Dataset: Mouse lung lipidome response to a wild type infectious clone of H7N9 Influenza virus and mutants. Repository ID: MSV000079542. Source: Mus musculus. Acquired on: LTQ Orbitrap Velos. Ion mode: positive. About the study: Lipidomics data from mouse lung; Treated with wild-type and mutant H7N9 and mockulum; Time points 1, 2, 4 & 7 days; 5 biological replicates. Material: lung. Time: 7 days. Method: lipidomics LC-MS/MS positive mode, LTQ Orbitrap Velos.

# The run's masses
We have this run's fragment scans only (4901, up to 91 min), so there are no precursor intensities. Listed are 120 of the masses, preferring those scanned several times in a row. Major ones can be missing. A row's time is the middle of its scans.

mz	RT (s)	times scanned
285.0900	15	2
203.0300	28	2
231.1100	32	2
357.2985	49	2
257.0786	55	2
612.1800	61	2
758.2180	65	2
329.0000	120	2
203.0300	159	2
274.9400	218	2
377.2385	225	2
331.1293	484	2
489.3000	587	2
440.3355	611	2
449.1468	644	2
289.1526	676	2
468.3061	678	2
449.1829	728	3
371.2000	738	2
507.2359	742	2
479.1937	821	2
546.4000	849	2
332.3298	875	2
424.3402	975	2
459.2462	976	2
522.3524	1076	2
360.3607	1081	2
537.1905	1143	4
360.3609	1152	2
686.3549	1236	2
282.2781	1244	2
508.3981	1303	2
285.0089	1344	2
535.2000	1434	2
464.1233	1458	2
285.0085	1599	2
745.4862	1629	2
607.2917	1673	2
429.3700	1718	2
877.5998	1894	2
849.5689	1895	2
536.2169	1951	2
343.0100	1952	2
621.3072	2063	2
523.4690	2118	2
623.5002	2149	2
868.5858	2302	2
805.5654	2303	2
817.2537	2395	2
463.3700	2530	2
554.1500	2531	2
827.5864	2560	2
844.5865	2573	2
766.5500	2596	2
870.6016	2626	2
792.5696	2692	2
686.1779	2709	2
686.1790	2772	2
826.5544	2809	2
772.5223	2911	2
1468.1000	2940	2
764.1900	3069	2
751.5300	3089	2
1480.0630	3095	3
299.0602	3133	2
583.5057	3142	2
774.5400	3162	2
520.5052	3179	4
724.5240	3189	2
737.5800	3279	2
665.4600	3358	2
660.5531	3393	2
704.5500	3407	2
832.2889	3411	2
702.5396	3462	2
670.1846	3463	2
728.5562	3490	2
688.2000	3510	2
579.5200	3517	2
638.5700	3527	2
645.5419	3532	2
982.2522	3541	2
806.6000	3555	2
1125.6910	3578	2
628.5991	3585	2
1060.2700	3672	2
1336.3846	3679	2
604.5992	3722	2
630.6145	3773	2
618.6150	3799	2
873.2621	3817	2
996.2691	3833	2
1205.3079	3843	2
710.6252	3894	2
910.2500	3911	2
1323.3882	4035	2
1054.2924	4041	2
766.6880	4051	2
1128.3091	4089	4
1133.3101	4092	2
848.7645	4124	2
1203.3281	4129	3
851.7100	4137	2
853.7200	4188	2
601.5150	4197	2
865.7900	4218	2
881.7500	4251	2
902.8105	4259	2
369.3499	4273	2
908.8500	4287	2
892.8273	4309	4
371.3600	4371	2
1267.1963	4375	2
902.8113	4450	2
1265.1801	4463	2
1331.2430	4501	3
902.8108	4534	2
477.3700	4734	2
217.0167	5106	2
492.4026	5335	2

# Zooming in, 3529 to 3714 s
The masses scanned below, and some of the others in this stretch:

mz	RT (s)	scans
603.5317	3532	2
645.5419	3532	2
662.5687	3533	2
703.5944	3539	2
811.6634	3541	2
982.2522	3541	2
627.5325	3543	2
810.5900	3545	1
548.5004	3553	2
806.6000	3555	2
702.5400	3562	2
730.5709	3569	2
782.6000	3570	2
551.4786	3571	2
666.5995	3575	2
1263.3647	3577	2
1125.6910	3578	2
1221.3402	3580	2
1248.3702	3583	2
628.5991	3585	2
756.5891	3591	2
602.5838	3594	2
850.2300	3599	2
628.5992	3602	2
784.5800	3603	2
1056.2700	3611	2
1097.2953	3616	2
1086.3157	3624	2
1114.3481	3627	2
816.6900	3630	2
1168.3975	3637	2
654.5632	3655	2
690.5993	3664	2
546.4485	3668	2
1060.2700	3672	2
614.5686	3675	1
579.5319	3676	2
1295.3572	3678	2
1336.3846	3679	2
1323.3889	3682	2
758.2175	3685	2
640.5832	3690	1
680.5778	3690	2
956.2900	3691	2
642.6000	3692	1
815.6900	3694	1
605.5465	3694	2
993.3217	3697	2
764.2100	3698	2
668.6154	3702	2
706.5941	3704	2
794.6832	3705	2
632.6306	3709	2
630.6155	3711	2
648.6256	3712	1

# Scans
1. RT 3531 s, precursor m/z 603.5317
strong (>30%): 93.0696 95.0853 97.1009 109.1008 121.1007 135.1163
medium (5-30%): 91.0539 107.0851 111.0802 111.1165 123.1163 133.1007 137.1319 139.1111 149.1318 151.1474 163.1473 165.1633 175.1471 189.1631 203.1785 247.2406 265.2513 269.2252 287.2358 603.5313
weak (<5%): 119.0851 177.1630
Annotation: Likely formula C39H72O5 ([M+H-H2O]+, ion C39H71O4+). (p = 0.89). Class: Glycerolipids.
Peak formulas, by exact mass: 603.5313 precursor; 287.2358 C20H31O+; 269.2252 C20H29+; 265.2513 C18H33O+; 247.2406 C18H31+; 203.1785 C15H23+; 189.1631 C14H21+; 177.1630 C13H21+; 175.1471 C13H19+; 165.1633 C12H21+; 163.1473 C12H19+; 151.1474 C11H19+; 149.1318 C11H17+; 139.1111 C9H15O+; 137.1319 C10H17+; 135.1163 C10H15+; 133.1007 C10H13+; 123.1163 C9H15+; 121.1007 C9H13+; 119.0851 C9H11+; 111.1165 C8H15+; 111.0802 C7H11O+; 109.1008 C8H13+; 107.0851 C8H11+; 97.1009 C7H13+; 95.0853 C7H11+; 93.0696 C7H9+; 91.0539 C7H7+

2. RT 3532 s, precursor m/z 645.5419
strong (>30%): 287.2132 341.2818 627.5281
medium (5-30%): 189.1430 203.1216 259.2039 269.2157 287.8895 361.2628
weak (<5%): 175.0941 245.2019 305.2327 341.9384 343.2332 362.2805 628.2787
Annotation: Best ion formula, uncertain: C41H73O5+. This scan alone may not settle the call.

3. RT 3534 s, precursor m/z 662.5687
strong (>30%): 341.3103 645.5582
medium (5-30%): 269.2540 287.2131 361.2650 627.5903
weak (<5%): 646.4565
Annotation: Best ion formula, uncertain: C41H76NO5+. Another ion of the same compound would help confirm this. Some main peaks are unassigned, so the spectrum may be mixed.

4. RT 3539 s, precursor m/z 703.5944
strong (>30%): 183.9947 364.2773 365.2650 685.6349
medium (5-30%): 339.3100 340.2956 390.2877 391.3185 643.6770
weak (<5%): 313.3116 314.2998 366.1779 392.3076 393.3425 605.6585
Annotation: Best ion formula, uncertain: C43H79N2O5+. Another ion of the same compound would help confirm this.

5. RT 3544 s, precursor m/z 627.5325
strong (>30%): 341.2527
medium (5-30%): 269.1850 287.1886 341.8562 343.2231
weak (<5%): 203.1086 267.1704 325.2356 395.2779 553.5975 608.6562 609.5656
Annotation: The ion is C41H71O4+. This scan alone may not settle the call. Some main peaks are unassigned, so the spectrum may be mixed.

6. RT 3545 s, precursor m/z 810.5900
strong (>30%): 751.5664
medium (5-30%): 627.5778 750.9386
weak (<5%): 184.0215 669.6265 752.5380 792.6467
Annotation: Best ion formula, uncertain: C44H86NNaO8P+. Another ion of the same compound would help confirm this.

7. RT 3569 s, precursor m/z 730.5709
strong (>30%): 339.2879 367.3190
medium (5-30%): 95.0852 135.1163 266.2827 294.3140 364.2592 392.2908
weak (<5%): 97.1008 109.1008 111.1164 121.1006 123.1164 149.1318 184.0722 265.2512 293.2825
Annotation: The ion is C41H81NO7P+. (p = 0.99). Class: Glycerophospholipids.
Peak formulas, by exact mass: 392.2908 C20H43NO4P+; 367.3190 C23H43O3+; 364.2592 C18H39NO4P+; 339.2879 C21H39O3+; 294.3140 C20H40N+; 266.2827 C18H36N+; 135.1163 C10H15+; 121.1006 C9H13+; 109.1008 C8H13+; 97.1008 C7H13+; 95.0852 C7H11+

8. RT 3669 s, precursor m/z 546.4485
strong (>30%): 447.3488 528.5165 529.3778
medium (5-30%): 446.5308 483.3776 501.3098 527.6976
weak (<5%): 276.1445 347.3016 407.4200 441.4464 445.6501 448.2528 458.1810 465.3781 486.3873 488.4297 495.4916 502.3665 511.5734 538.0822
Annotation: Best ion formula, uncertain: C34H60NO4+.

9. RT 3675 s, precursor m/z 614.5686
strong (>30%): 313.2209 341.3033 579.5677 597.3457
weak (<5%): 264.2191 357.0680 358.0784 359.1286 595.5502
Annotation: Best ion formula, uncertain: C37H76NO5+. Some main peaks are unassigned, so the spectrum may be mixed.

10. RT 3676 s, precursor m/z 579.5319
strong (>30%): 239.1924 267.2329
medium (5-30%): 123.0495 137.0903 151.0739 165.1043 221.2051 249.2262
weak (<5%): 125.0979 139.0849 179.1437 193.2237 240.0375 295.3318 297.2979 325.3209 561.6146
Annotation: The ion is C37H71O4+. This scan alone may not settle the call.

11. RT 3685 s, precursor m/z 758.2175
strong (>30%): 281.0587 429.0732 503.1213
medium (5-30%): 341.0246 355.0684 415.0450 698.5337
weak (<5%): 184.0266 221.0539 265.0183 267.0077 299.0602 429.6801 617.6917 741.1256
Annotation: Reads as siloxane background ion. This scan alone may not settle the call. (p = 0.93)

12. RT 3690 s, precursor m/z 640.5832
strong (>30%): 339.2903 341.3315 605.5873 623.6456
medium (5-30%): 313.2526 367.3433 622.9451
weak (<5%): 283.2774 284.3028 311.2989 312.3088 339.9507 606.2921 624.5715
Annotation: The ion is C39H78NO5+. Some main peaks are unassigned, so the spectrum may be mixed.

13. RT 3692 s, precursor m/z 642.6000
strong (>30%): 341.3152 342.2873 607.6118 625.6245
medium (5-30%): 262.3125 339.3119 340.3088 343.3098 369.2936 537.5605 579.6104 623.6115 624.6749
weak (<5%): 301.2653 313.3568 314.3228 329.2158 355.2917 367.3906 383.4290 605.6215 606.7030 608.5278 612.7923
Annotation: Best ion formula, uncertain: C39H80NO5+. Some main peaks are unassigned, so the spectrum may be mixed.

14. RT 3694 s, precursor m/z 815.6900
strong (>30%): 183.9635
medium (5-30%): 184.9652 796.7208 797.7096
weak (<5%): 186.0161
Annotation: Best ion formula, uncertain: C47H96N2O6P+. Some main peaks are unassigned, so the spectrum may be mixed.

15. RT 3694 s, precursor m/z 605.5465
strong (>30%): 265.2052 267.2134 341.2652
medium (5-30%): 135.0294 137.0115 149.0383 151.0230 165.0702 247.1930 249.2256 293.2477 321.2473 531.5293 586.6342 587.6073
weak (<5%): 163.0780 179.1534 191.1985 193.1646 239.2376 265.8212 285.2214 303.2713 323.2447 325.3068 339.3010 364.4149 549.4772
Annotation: The ion is C39H73O4+. This scan alone may not settle the call.

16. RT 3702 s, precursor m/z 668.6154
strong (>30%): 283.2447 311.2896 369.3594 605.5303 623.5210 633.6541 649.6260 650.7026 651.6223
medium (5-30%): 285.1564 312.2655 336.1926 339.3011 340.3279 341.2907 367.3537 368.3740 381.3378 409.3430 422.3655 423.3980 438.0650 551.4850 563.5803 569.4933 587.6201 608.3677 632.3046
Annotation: Best ion formula, uncertain: C41H82NO5+.

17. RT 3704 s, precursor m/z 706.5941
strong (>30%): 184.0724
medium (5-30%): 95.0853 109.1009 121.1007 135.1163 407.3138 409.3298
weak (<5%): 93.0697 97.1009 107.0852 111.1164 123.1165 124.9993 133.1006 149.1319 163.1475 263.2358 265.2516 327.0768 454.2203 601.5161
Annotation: Low-mass fragments fit 135.1163 C10H15+, 121.1007 C9H13+, 109.1009 C8H13+, 95.0853 C7H11+.

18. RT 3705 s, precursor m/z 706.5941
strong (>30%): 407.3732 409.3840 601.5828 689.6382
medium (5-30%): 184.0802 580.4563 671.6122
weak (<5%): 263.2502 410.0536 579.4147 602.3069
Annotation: The ion is C43H80NO6+. This scan alone may not settle the call.

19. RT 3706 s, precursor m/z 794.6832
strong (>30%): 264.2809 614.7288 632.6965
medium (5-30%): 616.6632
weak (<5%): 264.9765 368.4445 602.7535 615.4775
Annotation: The ion is C48H92NO7+. This scan alone may not settle the call.

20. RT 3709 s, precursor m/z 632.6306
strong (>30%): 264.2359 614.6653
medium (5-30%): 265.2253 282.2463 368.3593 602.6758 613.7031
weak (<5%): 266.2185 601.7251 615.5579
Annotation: The ion is C42H82NO2+. This scan alone may not settle the call. Some main peaks are unassigned, so the spectrum may be mixed.

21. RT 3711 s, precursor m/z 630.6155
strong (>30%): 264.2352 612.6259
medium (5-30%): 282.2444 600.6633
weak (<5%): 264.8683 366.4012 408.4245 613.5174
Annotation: Best ion formula, uncertain: C42H80NO2+. This scan alone may not settle the call. Some main peaks are unassigned, so the spectrum may be mixed.

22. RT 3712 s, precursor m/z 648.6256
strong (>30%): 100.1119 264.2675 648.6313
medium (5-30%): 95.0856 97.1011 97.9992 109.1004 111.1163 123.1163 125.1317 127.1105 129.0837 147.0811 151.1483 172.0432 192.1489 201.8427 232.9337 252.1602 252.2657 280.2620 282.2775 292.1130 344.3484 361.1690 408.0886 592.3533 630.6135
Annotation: The fragments point to ceramide: Cer 18:1;O2/24:1, C42H81NO3, [M+H]+.
Peak formulas, by exact mass: 648.6313 precursor; 630.6135 C42H80NO2+ (loss of H2O); 282.2775 C18H36NO+; 280.2620 C18H34NO+; 264.2675 C18H34N+; 151.1483 C11H19+; 127.1105 C8H15O+; 125.1317 C9H17+; 123.1163 C9H15+; 111.1163 C8H15+; 109.1004 C8H13+; 100.1119 C6H14N+; 97.1011 C7H13+; 95.0856 C7H11+

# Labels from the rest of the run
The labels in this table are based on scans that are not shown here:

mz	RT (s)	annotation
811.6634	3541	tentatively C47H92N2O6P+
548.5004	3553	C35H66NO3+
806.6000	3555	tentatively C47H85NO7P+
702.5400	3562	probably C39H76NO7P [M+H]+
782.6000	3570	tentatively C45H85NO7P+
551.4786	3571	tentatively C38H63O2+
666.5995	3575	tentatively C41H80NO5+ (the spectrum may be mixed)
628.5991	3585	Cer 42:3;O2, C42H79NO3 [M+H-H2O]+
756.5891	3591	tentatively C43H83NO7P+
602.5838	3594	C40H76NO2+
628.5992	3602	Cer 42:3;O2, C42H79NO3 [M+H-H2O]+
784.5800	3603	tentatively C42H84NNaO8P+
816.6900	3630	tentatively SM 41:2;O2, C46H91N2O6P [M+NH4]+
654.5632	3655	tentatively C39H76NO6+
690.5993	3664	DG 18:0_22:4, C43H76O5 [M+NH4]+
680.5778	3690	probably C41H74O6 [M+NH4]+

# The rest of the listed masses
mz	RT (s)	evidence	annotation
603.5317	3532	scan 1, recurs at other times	probably C39H72O5 [M+H-H2O]+ (perhaps background, or a peak's tail)
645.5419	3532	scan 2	tentatively C41H73O5+
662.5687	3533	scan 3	tentatively C41H76NO5+ (the spectrum may be mixed)
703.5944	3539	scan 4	tentatively C43H79N2O5+
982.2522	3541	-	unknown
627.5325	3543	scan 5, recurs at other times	probably C41H71O4+ (the spectrum may be mixed) (perhaps background, or a peak's tail)
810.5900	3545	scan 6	tentatively C44H86NNaO8P+
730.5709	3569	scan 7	C41H81NO7P+
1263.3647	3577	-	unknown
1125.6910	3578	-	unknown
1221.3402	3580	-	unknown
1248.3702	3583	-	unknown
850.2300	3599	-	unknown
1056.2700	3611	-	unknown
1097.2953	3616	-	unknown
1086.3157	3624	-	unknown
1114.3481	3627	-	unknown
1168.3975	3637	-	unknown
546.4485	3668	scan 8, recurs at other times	tentatively C34H60NO4+ (perhaps background, or a peak's tail)
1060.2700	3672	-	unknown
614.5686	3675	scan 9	tentatively C37H76NO5+ (the spectrum may be mixed)
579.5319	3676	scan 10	probably C37H71O4+
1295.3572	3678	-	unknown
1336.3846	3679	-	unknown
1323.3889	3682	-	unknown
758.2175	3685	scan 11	probably a siloxane background ion
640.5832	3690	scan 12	probably C39H78NO5+ (the spectrum may be mixed)
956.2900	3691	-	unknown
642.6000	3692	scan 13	tentatively C39H80NO5+ (the spectrum may be mixed)
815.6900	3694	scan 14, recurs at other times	tentatively C47H96N2O6P+ (the spectrum may be mixed) (perhaps background, or a peak's tail)
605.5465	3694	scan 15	probably C39H73O4+
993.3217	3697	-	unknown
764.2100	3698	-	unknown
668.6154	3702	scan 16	tentatively C41H82NO5+
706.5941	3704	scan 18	probably C43H80NO6+
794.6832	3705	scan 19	probably C48H92NO7+
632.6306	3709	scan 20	probably C42H82NO2+ (the spectrum may be mixed)
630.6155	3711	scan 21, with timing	probably [M+H-H2O]+ of the molecule that gives 648.6256 (Cer 18:1;O2/24:1)
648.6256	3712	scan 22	Cer 18:1;O2/24:1, C42H81NO3 [M+H]+

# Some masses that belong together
- At 3712 s, 2 masses probably come from one molecule, Cer 18:1;O2/24:1 (C42H81NO3): 648.6256 [M+H]+ and 630.6155 [M+H-H2O]+.